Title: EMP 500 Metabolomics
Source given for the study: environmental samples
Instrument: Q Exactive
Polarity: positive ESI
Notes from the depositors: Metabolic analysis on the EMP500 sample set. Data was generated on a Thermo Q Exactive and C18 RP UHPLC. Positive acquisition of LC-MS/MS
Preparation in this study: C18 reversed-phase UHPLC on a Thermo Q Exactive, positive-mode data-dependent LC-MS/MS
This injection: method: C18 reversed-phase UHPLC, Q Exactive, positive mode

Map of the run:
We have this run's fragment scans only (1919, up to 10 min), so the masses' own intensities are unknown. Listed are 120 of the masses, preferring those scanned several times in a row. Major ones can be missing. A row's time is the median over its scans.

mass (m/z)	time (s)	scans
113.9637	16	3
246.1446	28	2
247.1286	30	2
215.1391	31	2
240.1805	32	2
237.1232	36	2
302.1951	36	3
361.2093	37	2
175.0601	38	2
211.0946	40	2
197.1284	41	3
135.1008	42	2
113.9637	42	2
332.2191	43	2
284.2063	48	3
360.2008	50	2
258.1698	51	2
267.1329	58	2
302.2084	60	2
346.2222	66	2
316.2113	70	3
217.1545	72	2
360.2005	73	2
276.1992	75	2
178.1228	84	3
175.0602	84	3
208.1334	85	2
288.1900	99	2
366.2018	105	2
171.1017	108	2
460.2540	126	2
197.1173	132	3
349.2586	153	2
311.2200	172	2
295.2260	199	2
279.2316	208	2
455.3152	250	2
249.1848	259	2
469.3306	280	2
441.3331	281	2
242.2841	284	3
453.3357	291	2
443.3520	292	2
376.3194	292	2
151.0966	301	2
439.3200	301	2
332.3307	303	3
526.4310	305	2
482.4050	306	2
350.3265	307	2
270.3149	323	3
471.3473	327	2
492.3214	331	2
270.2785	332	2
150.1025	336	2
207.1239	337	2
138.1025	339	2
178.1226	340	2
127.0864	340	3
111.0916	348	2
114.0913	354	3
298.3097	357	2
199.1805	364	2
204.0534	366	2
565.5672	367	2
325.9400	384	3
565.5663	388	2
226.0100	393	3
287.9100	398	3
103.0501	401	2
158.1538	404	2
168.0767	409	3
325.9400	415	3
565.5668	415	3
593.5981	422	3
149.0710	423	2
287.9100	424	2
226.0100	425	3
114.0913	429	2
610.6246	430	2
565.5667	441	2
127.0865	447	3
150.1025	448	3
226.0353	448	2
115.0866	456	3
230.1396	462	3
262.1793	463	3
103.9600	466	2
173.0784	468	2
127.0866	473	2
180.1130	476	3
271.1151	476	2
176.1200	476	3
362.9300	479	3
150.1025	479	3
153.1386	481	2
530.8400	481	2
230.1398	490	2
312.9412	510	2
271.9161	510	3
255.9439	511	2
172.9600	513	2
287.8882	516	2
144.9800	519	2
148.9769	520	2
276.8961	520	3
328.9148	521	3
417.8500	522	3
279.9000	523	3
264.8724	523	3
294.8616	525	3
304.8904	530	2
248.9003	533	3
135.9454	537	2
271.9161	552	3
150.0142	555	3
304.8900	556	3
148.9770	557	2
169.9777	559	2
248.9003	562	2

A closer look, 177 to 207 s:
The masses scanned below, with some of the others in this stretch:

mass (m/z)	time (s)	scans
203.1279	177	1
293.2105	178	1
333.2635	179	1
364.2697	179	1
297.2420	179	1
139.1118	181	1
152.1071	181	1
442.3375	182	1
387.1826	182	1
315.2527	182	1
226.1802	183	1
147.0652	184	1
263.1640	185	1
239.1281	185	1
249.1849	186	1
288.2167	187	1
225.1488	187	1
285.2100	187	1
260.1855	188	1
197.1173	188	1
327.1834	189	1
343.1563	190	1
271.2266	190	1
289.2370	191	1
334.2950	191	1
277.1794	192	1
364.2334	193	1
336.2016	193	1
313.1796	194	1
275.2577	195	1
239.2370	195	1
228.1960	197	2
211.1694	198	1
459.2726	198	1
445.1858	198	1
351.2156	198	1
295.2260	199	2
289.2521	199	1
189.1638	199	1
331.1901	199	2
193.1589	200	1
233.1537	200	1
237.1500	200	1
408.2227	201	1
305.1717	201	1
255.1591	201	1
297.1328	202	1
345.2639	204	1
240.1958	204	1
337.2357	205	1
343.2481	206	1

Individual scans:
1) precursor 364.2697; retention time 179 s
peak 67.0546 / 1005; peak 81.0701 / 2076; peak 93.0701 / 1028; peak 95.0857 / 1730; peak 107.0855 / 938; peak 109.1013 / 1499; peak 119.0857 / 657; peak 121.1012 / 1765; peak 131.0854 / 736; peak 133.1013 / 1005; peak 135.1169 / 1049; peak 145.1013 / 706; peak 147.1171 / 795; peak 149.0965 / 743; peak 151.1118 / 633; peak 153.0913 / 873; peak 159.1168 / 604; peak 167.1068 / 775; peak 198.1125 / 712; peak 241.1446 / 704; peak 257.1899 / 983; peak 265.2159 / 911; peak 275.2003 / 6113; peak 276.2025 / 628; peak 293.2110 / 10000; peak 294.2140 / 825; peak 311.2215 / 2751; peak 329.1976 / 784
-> C18H38NO6+; most likely C18H34O6 as [M+NH4]+. No structure assigned. (p = 0.98). Class: Fatty Acyls.
Ranked candidates for C18H34O6 [M+NH4]+: Phloionic acid, O=C(O)CCCCCCCC(O)C(O)CCCCCCCC(=O)O (0.46); something else (0.54)
Peak assignments: 311.2215: C18H31O4+ (2 H2O + NH3 lost); 293.2110: C18H29O3+; 275.2003: C18H27O2+; 265.2159: C17H29O2+; 198.1125: C10H16NO3+; 167.1068: C10H15O2+; 159.1168: C12H15+; 153.0913: C9H13O2+; 151.1118: C10H15O+; 149.0965: C10H13O+; 147.1171: C11H15+; 145.1013: C11H13+; 135.1169: C10H15+; 133.1013: C10H13+; 131.0854: C10H11+; 121.1012: C9H13+; 119.0857: C9H11+; 109.1013: C8H13+; 107.0855: C8H11+; 95.0857: C7H11+; 93.0701: C7H9+; 81.0701: C6H9+; 67.0546: C5H7+

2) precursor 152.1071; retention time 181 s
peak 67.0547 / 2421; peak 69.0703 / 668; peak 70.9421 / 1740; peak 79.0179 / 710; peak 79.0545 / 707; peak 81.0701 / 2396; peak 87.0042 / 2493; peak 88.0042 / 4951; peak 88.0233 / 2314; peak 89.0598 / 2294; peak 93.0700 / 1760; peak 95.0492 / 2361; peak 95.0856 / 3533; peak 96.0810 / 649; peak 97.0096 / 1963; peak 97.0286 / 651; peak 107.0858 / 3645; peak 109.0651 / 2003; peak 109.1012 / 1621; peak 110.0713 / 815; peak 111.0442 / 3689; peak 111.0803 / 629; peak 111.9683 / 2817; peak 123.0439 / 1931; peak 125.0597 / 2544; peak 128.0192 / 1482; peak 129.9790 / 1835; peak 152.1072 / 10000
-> Tentative composition C9H14NO+.

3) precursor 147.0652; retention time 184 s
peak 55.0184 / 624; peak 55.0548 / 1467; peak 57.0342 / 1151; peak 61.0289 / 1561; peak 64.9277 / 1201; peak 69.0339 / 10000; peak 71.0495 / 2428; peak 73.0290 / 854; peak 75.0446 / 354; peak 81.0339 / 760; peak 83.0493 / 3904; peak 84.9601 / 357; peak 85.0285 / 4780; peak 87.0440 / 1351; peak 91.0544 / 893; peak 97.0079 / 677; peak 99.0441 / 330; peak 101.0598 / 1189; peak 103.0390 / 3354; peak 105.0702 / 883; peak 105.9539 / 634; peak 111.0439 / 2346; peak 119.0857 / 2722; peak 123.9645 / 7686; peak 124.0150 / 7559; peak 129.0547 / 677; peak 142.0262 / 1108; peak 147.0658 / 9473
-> The ion is C6H11O4+. (p = 1.00).
Ranked candidates: Isosorbide, OC1COC2C(O)COC12 as [M+H]+ (0.21); 1,5-anhydro-glucitol, OCC1OCC(O)C(O)C1O as [M+H-H2O]+ (0.08); Arabino-2-deoxyhexose, OCC1OC(O)CC(O)C1O as [M+H-H2O]+ (0.07); 2-[(1R)-1,2-dihydroxyethyl]oxolane-3,4-diol, OCC(O)C1OCC(O)C1O as [M+H-H2O]+ (0.05); 5-[(1R)-1,2-dihydroxyethyl]oxolane-2,4-diol, OCC(O)C1OC(O)CC1O as [M+H-H2O]+ (0.03); something else (0.56)
Peak assignments: 147.0658: precursor; 129.0547: C6H9O3+ (H2O lost); 111.0439: C6H7O2+ (2 H2O lost); 103.0390: C4H7O3+ (C2H4O lost); 101.0598: C5H9O2+ (CH2O2 lost); 87.0440: C4H7O2+ (C2H4O2 lost); 85.0285: C4H5O2+ (C2H6O2 lost); 83.0493: C5H7O+ (CH2O2 + H2O lost); 81.0339: C5H5O+; 73.0290: C3H5O2+ (C3H6O2 lost); 71.0495: C4H7O+ (C2H4O3 lost); 69.0339: C4H5O+ (C2H6O3 lost); 61.0289: C2H5O2+ (C4H6O2 lost); 57.0342: C3H5O+ (C3H6O3 lost); 55.0548: C4H7+ (C2H4O4 lost); 55.0184: C3H3O+ (C3H8O3 lost)

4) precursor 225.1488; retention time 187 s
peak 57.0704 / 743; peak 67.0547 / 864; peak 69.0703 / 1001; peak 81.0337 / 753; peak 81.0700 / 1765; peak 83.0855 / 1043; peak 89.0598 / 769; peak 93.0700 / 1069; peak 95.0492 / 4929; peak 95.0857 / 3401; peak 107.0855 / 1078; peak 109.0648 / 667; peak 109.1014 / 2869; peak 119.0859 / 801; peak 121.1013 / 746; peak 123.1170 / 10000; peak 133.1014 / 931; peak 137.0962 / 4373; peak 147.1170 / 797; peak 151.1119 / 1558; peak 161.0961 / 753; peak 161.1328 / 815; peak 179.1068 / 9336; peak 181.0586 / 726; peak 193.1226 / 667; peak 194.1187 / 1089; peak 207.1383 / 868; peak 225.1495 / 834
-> The ion is C13H21O3+. (p = 1.00).
Peak assignments: 225.1495: precursor; 207.1383: C13H19O2+ (H2O lost); 193.1226: C12H17O2+ (CH4O lost); 179.1068: C11H15O2+ (C2H6O lost); 161.1328: C12H17+ (CH2O2 + H2O lost); 161.0961: C11H13O+; 151.1119: C10H15O+ (C3H6O2 lost); 147.1170: C11H15+ (C2H6O3 lost); 137.0962: C9H13O+ (C4H8O2 lost); 133.1014: C10H13+ (C3H8O3 lost); 123.1170: C9H15+; 121.1013: C9H13+; 119.0859: C9H11+; 109.1014: C8H13+; 109.0648: C7H9O+; 107.0855: C8H11+; 95.0857: C7H11+; 95.0492: C6H7O+; 93.0700: C7H9+; 83.0855: C6H11+; 81.0700: C6H9+; 81.0337: C5H5O+; 69.0703: C5H9+; 67.0547: C5H7+; 57.0704: C4H9+

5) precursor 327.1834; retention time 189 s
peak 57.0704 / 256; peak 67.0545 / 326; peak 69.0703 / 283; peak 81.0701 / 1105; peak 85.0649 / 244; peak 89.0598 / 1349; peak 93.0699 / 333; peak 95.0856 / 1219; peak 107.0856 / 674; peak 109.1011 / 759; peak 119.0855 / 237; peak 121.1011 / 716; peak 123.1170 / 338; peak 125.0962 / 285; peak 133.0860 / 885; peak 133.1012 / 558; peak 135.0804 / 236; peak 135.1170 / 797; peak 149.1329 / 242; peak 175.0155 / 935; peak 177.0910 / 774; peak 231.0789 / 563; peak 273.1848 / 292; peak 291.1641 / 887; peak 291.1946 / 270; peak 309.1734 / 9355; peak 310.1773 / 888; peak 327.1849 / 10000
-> Formula C16H27N2O3P ([M+H]+), rings plus double bonds: 5. No structure assigned.
Peak assignments: 327.1849: precursor; 135.1170: C10H15+; 133.1012: C10H13+; 121.1011: C9H13+; 109.1011: C8H13+; 107.0856: C8H11+; 95.0856: C7H11+; 81.0701: C6H9+

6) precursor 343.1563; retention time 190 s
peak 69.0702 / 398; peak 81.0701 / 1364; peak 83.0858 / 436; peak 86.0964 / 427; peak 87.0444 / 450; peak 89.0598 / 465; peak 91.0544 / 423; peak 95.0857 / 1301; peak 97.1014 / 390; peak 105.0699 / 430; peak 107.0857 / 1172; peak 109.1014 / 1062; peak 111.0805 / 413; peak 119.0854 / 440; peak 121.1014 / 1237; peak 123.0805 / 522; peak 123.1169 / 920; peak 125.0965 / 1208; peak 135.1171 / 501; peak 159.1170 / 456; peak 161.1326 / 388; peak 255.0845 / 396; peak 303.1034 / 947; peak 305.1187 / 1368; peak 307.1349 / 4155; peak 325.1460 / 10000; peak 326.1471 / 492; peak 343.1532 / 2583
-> Tentative composition C18H20FN4O2+. (p = 0.64).
Peak assignments: 343.1532: precursor; 325.1460: C18H18FN4O+ (H2O lost); 307.1349: C18H16FN4+ (2 H2O lost); 159.1170: C12H15+; 135.1171: C10H15+; 125.0965: C8H13O+; 123.1169: C9H15+; 123.0805: C8H11O+; 121.1014: C9H13+; 119.0854: C9H11+; 111.0805: C7H11O+; 109.1014: C8H13+; 107.0857: C8H11+; 105.0699: C8H9+; 95.0857: C7H11+; 91.0544: C7H7+; 87.0444: C4H7O2+; 86.0964: C5H12N+; 83.0858: C6H11+; 81.0701: C6H9+

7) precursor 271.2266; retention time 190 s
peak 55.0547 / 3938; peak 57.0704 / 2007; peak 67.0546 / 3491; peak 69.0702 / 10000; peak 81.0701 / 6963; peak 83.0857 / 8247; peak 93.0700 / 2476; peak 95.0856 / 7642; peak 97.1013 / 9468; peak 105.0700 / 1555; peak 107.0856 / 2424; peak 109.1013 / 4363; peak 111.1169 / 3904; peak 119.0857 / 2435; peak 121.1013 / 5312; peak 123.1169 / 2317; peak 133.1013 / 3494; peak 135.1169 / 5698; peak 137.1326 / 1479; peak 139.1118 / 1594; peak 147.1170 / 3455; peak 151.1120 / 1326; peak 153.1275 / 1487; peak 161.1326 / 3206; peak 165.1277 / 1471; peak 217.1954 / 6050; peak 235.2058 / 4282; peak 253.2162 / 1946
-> Level 3: related to the [M+H]+ ion of 16-hydroxypalmitic acid, O=C(O)CCCCCCCCCCCCCCCO, with -H2 (-2.0157 Da). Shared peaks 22, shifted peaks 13. So [M+H]+ of C16H30O3. Reads as two fewer hydrogens (one more ring or double bond). Treat the relationship as a lead only.
Peak assignments: 253.2162: C16H29O2+ (H2O lost); 235.2058: C16H27O+ (2 H2O lost); 217.1954: C16H25+ (3 H2O lost); 153.1275: C10H17O+; 147.1170: C11H15+; 139.1118: C9H15O+; 137.1326: C10H17+; 135.1169: C10H15+; 133.1013: C10H13+; 123.1169: C9H15+; 121.1013: C9H13+; 119.0857: C9H11+; 111.1169: C8H15+; 109.1013: C8H13+; 107.0856: C8H11+; 105.0700: C8H9+; 97.1013: C7H13+; 95.0856: C7H11+; 93.0700: C7H9+; 83.0857: C6H11+; 81.0701: C6H9+; 69.0702: C5H9+; 67.0546: C5H7+; 57.0704: C4H9+; 55.0547: C4H7+

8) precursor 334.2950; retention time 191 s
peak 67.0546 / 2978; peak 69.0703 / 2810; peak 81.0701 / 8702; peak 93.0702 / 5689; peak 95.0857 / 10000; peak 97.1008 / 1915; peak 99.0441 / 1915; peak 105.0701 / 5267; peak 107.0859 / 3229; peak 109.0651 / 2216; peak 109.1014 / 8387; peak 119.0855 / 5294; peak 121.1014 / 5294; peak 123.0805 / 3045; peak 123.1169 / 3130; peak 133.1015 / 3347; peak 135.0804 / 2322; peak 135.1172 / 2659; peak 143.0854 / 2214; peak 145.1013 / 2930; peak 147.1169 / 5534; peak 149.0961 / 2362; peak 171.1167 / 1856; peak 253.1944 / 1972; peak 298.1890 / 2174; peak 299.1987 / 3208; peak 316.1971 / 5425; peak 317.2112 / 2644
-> The ion is C18H40NO4+. This ion alone may not settle the call. (p = 0.93).
Peak assignments: 149.0961: C10H13O+; 147.1169: C11H15+; 145.1013: C11H13+; 135.1172: C10H15+; 135.0804: C9H11O+; 133.1015: C10H13+; 123.1169: C9H15+; 123.0805: C8H11O+; 121.1014: C9H13+; 119.0855: C9H11+; 109.1014: C8H13+; 109.0651: C7H9O+; 107.0859: C8H11+; 105.0701: C8H9+; 99.0441: C5H7O2+; 97.1008: C7H13+; 95.0857: C7H11+; 93.0702: C7H9+; 81.0701: C6H9+; 69.0703: C5H9+; 67.0546: C5H7+

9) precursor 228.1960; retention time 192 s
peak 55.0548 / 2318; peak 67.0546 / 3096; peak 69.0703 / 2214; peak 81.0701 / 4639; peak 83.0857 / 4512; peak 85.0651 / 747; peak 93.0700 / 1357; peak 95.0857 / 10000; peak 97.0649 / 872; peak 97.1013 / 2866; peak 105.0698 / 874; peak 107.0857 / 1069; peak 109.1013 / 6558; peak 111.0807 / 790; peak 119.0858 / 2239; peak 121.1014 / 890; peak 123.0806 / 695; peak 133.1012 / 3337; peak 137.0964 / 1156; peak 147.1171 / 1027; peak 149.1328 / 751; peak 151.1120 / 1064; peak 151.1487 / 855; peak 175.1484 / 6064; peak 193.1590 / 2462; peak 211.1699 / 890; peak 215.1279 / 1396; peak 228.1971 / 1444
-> The ion is C13H26NO2+. (p = 1.00). Class: Fatty Acyls.
Peak assignments: 228.1971: precursor; 211.1699: C13H23O2+ (NH3 lost); 193.1590: C13H21O+ (H2O + NH3 lost); 175.1484: C13H19+ (2 H2O + NH3 lost); 151.1487: C11H19+ (C2H7NO2 lost); 151.1120: C10H15O+; 149.1328: C11H17+; 147.1171: C11H15+; 133.1012: C10H13+; 123.0806: C8H11O+; 121.1014: C9H13+; 119.0858: C9H11+; 111.0807: C7H11O+; 109.1013: C8H13+; 107.0857: C8H11+; 105.0698: C8H9+; 97.1013: C7H13+; 97.0649: C6H9O+; 95.0857: C7H11+; 93.0700: C7H9+; 85.0651: C5H9O+; 83.0857: C6H11+; 81.0701: C6H9+; 69.0703: C5H9+; 67.0546: C5H7+; 55.0548: C4H7+

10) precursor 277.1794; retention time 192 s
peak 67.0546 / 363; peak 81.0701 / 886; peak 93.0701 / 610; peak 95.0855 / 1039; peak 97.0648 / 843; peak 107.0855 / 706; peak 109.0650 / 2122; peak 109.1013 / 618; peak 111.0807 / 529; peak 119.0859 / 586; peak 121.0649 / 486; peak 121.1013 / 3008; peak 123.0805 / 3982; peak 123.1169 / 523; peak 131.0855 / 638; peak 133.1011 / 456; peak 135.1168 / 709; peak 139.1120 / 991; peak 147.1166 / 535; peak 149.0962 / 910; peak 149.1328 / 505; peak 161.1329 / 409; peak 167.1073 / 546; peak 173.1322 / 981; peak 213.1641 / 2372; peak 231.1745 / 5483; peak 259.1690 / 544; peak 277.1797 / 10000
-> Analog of 1,2-Dihydro-alpha-santonin (CC1=C2C3OC(=O)C(C)C3CCC2(C)CCC1=O); mass difference +28.0313, +C2H4. (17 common, 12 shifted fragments) That gives C17H24O3 ([M+H]+). The scaffold is a hypothesis.
Peak assignments: 277.1797: precursor; 259.1690: C17H23O2+ (H2O lost); 231.1745: C16H23O+ (CH2O2 lost); 213.1641: C16H21+ (CH2O2 + H2O lost); 173.1322: C13H17+; 161.1329: C12H17+; 149.1328: C11H17+; 149.0962: C10H13O+; 147.1166: C11H15+; 139.1120: C9H15O+; 135.1168: C10H15+; 133.1011: C10H13+; 131.0855: C10H11+; 123.1169: C9H15+; 123.0805: C8H11O+; 121.1013: C9H13+; 121.0649: C8H9O+; 119.0859: C9H11+; 111.0807: C7H11O+; 109.1013: C8H13+; 109.0650: C7H9O+; 107.0855: C8H11+; 97.0648: C6H9O+; 95.0855: C7H11+; 93.0701: C7H9+; 81.0701: C6H9+

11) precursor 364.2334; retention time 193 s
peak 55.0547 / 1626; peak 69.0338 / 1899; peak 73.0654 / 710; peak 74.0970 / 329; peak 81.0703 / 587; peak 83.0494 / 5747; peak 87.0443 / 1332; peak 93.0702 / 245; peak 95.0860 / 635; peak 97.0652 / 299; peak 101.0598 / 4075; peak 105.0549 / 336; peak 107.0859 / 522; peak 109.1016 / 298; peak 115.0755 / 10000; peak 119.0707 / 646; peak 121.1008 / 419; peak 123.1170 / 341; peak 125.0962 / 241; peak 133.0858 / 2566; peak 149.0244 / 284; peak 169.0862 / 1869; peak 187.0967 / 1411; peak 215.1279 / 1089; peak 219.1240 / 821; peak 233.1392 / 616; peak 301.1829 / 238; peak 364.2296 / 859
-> C17H34NO7+; most likely C17H30O7 as [M+NH4]+. No structure assigned. (p = 0.98).
Peak assignments: 364.2296: precursor; 233.1392: C11H21O5+; 219.1240: C10H19O5+; 215.1279: C11H19O4+; 187.0967: C9H15O4+; 169.0862: C9H13O3+; 133.0858: C6H13O3+; 121.1008: C9H13+; 119.0707: C5H11O3+; 115.0755: C6H11O2+; 107.0859: C8H11+; 101.0598: C5H9O2+; 95.0860: C7H11+; 87.0443: C4H7O2+; 83.0494: C5H7O+; 81.0703: C6H9+; 73.0654: C4H9O+; 69.0338: C4H5O+; 55.0547: C4H7+

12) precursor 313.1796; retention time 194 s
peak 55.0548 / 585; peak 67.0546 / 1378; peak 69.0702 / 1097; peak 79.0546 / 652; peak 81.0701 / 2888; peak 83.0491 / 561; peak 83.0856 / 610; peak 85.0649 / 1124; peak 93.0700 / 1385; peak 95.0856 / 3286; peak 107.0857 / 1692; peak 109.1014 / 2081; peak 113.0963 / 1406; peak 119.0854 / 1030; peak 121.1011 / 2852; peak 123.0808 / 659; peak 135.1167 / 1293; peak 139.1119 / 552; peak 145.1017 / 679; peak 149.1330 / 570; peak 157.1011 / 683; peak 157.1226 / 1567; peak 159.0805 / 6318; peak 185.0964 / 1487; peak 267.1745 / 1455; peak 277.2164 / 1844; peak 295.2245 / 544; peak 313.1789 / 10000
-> The ion is C20H25O3+. (p = 1.00).
Peak assignments: 313.1789: precursor; 267.1745: C19H23O+ (CH2O2 lost); 185.0964: C13H13O+; 159.0805: C11H11O+; 157.1226: C9H17O2+; 157.1011: C12H13+; 149.1330: C11H17+; 145.1017: C11H13+; 139.1119: C9H15O+; 135.1167: C10H15+; 123.0808: C8H11O+; 121.1011: C9H13+; 119.0854: C9H11+; 113.0963: C7H13O+; 109.1014: C8H13+; 107.0857: C8H11+; 95.0856: C7H11+; 93.0700: C7H9+; 85.0649: C5H9O+; 83.0856: C6H11+; 83.0491: C5H7O+; 81.0701: C6H9+; 79.0546: C6H7+; 69.0702: C5H9+; 67.0546: C5H7+; 55.0548: C4H7+

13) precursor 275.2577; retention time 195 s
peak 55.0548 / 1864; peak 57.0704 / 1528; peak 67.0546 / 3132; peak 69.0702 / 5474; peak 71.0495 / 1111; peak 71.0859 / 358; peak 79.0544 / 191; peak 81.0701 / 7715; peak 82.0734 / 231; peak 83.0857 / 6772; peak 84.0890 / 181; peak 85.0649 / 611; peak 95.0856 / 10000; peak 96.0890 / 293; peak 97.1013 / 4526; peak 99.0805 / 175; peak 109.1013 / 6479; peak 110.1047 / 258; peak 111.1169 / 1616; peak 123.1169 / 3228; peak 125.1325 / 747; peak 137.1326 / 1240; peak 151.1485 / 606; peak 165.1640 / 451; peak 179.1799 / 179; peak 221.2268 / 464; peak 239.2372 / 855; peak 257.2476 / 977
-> C16H35O3+; most likely C16H34O3 as [M+H]+. No structure assigned. (p = 0.95).
Peak assignments: 257.2476: C16H33O2+ (H2O lost); 239.2372: C16H31O+ (2 H2O lost); 221.2268: C16H29+ (3 H2O lost); 151.1485: C11H19+; 137.1326: C10H17+; 125.1325: C9H17+; 123.1169: C9H15+; 111.1169: C8H15+; 109.1013: C8H13+; 97.1013: C7H13+; 95.0856: C7H11+; 85.0649: C5H9O+; 83.0857: C6H11+; 81.0701: C6H9+; 71.0495: C4H7O+; 69.0702: C5H9+; 67.0546: C5H7+; 57.0704: C4H9+; 55.0548: C4H7+

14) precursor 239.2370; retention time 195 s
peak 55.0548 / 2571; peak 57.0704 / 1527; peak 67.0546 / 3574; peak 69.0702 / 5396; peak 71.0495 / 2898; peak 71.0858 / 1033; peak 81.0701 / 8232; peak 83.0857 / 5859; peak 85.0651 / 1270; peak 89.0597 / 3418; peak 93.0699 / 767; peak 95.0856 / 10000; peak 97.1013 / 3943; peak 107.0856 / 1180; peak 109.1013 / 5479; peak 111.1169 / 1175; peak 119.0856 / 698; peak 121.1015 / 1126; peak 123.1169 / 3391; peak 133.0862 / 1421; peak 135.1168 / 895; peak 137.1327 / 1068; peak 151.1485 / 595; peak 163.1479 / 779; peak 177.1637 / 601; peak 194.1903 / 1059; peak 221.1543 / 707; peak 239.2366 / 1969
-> Comes out with scan 13, and the two masses fit one molecule, C16H34O3, as [M+H]+ there and [M+H-2H2O]+ here. So this ion is probably C16H31O+.
Peak assignments: 239.2366: precursor; 177.1637: C13H21+; 151.1485: C11H19+ (C5H12O lost); 137.1327: C10H17+; 123.1169: C9H15+; 121.1015: C9H13+; 111.1169: C8H15+; 109.1013: C8H13+; 107.0856: C8H11+; 97.1013: C7H13+; 95.0856: C7H11+; 93.0699: C7H9+; 85.0651: C5H9O+; 83.0857: C6H11+; 81.0701: C6H9+; 71.0858: C5H11+; 71.0495: C4H7O+; 69.0702: C5H9+; 67.0546: C5H7+; 57.0704: C4H9+; 55.0548: C4H7+

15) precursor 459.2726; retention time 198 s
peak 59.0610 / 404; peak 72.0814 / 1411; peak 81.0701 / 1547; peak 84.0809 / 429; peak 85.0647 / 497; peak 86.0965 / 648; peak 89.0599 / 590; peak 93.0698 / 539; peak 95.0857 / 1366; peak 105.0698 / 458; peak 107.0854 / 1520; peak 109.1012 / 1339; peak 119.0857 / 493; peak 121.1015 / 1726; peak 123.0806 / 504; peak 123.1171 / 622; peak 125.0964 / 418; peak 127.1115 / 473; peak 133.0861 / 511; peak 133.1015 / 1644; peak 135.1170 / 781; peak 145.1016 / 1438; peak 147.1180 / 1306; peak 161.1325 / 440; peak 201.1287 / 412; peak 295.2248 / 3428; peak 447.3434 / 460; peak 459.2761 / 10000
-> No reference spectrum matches. No formula scored well. Small ions: 161.1325 C12H17+, 147.1180 C11H15+, 145.1016 C11H13+, 135.1170 C10H15+, 133.1015 C10H13+, 125.0964 C8H13O+, 123.1171 C9H15+, 121.1015 C9H13+, 119.0857 C9H11+, 109.1012 C8H13+, 107.0854 C8H11+, 105.0698 C8H9+, 95.0857 C7H11+, 93.0698 C7H9+, 89.0599 C4H9O2+, 86.0965 C5H12N+, 84.0809 C5H10N+, 81.0701 C6H9+, 72.0814 C4H10N+, 59.0610 C2H7N2+.

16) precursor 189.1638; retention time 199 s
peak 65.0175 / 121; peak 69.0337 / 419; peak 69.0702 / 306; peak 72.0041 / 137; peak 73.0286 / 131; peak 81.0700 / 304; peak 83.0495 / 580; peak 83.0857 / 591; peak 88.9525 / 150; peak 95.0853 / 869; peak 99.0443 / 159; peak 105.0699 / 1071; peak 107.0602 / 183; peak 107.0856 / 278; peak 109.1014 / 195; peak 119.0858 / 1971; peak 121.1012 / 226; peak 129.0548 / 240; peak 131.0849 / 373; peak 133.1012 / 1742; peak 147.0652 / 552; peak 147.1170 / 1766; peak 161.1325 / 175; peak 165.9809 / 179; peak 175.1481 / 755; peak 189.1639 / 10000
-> The ion is C14H21+. Possibly formed in the source. (p = 0.90).
Peak assignments: 189.1639: precursor; 175.1481: C13H19+ (CH2 lost); 161.1325: C12H17+ (C2H4 lost); 147.1170: C11H15+ (C3H6 lost); 133.1012: C10H13+ (C4H8 lost); 131.0849: C10H11+ (C4H10 lost); 121.1012: C9H13+ (C5H8 lost); 119.0858: C9H11+ (C5H10 lost); 109.1014: C8H13+ (C6H8 lost); 107.0856: C8H11+ (C6H10 lost); 105.0699: C8H9+ (C6H12 lost); 95.0853: C7H11+ (C7H10 lost); 83.0857: C6H11+; 81.0700: C6H9+; 69.0702: C5H9+

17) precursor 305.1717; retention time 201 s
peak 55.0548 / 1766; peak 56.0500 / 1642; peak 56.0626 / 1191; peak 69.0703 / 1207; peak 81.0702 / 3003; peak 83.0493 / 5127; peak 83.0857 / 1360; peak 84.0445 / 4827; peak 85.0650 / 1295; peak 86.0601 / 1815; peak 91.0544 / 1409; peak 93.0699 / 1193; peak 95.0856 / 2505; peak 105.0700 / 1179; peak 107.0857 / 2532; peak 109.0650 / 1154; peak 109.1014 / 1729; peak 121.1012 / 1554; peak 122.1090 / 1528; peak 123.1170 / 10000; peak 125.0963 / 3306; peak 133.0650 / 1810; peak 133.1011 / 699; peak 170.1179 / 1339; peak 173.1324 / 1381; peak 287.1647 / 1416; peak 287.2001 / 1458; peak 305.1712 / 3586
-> Tentative composition C16H26NaO4+. A better scan would help confirm this. (p = 0.80).
Peak assignments: 305.1712: precursor; 173.1324: C13H17+; 133.1011: C10H13+; 133.0650: C9H9O+; 125.0963: C8H13O+; 123.1170: C9H15+; 121.1012: C9H13+; 109.1014: C8H13+; 109.0650: C7H9O+; 107.0857: C8H11+; 105.0700: C8H9+; 95.0856: C7H11+; 93.0699: C7H9+; 91.0544: C7H7+; 85.0650: C5H9O+; 83.0857: C6H11+; 83.0493: C5H7O+; 81.0702: C6H9+; 69.0703: C5H9+; 55.0548: C4H7+

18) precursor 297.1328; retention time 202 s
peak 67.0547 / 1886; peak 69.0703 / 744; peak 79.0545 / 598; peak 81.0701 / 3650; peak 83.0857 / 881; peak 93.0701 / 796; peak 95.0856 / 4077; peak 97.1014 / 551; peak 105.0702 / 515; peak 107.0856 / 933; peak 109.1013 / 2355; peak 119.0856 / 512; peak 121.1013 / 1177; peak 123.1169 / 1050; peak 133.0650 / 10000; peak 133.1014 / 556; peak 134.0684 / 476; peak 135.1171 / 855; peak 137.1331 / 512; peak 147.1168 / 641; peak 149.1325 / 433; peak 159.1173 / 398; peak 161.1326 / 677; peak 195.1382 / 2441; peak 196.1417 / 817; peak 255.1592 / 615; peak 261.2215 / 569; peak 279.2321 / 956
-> C15H21O6+; most likely C15H20O6 as [M+H]+. No structure assigned. (p = 0.71).
Peak assignments: 195.1382: C12H19O2+; 161.1326: C12H17+; 149.1325: C11H17+; 147.1168: C11H15+; 137.1331: C10H17+; 135.1171: C10H15+; 133.1014: C10H13+; 133.0650: C9H9O+; 123.1169: C9H15+; 121.1013: C9H13+; 119.0856: C9H11+; 109.1013: C8H13+; 107.0856: C8H11+; 105.0702: C8H9+; 97.1014: C7H13+; 95.0856: C7H11+; 93.0701: C7H9+; 83.0857: C6H11+; 81.0701: C6H9+; 79.0545: C6H7+; 69.0703: C5H9+; 67.0547: C5H7+

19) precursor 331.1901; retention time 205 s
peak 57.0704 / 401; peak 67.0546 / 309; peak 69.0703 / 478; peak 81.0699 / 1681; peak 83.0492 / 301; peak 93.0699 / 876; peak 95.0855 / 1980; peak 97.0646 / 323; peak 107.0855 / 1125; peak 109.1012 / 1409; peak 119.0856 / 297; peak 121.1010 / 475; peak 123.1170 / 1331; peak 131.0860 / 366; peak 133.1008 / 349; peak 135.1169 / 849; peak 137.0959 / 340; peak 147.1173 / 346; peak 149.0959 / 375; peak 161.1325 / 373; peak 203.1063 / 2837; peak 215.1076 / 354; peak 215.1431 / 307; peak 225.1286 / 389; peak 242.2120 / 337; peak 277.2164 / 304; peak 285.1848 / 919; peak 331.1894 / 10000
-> The ion is C20H27O4+. (p = 1.00).
Peak assignments: 331.1894: precursor; 285.1848: C19H25O2+ (CH2O2 lost); 225.1286: C16H17O+; 215.1431: C15H19O+; 215.1076: C14H15O2+; 203.1063: C13H15O2+; 161.1325: C12H17+; 149.0959: C10H13O+; 147.1173: C11H15+; 137.0959: C9H13O+; 135.1169: C10H15+; 133.1008: C10H13+; 131.0860: C10H11+; 123.1170: C9H15+; 121.1010: C9H13+; 119.0856: C9H11+; 109.1012: C8H13+; 107.0855: C8H11+; 97.0646: C6H9O+; 95.0855: C7H11+; 93.0699: C7H9+; 83.0492: C5H7O+; 81.0699: C6H9+; 69.0703: C5H9+; 67.0546: C5H7+; 57.0704: C4H9+

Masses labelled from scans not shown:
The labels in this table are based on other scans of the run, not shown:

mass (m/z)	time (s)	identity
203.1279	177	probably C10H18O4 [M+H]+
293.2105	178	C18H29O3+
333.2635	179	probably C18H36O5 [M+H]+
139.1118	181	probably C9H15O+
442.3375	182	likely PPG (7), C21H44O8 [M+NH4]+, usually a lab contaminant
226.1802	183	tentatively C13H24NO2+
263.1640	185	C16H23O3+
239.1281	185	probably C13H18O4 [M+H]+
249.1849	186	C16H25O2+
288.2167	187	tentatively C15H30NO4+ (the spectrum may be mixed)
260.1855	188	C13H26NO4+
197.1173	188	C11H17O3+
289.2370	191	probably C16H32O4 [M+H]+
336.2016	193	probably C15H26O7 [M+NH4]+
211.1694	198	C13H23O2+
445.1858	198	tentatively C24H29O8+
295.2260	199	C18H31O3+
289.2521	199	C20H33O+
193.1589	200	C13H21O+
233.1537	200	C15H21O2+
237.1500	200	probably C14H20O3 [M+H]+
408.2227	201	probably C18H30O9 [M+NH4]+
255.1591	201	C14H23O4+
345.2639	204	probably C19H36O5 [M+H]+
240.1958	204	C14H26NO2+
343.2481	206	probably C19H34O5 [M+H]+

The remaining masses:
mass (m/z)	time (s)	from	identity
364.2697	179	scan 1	probably C18H34O6 [M+NH4]+
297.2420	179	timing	probably [M+H-2H2O]+ of the molecule that gives 333.2635 (C18H36O5)
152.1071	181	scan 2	tentatively C9H14NO+
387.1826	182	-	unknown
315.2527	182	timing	probably [M+H-H2O]+ of the molecule that gives 333.2635 (C18H36O5)
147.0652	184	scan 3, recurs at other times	C6H11O4+ (perhaps background, or a peak's tail)
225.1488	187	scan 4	C13H21O3+
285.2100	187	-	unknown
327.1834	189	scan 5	probably C16H27N2O3P [M+H]+
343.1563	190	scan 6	tentatively C18H20FN4O2+
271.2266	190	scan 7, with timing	probably [M+H-H2O]+ of the molecule that gives 289.2370 (C16H32O4)
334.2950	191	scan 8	probably C18H40NO4+
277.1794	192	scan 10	probably C17H24O3 [M+H]+
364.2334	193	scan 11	probably C17H30O7 [M+NH4]+
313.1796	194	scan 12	C20H25O3+
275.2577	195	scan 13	probably C16H34O3 [M+H]+
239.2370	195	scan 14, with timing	probably [M+H-2H2O]+ of the molecule that gives 275.2577 (C16H34O3)
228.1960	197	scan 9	C13H26NO2+
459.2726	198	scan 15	unknown
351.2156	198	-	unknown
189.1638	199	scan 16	probably C14H21+
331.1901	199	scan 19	C20H27O4+
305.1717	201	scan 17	tentatively C16H26NaO4+
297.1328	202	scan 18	probably C15H20O6 [M+H]+
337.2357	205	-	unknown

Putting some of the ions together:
- At 179 s, 3 masses probably come from one molecule, C18H36O5: 333.2635 [M+H]+, 315.2527 [M+H-H2O]+ and 297.2420 [M+H-2H2O]+.
- At 191 s, 2 masses probably come from one molecule, C16H32O4: 289.2370 [M+H]+ and 271.2266 [M+H-H2O]+.
- At 195 s, 2 masses probably come from one molecule, C16H34O3: 275.2577 [M+H]+ and 239.2370 [M+H-2H2O]+.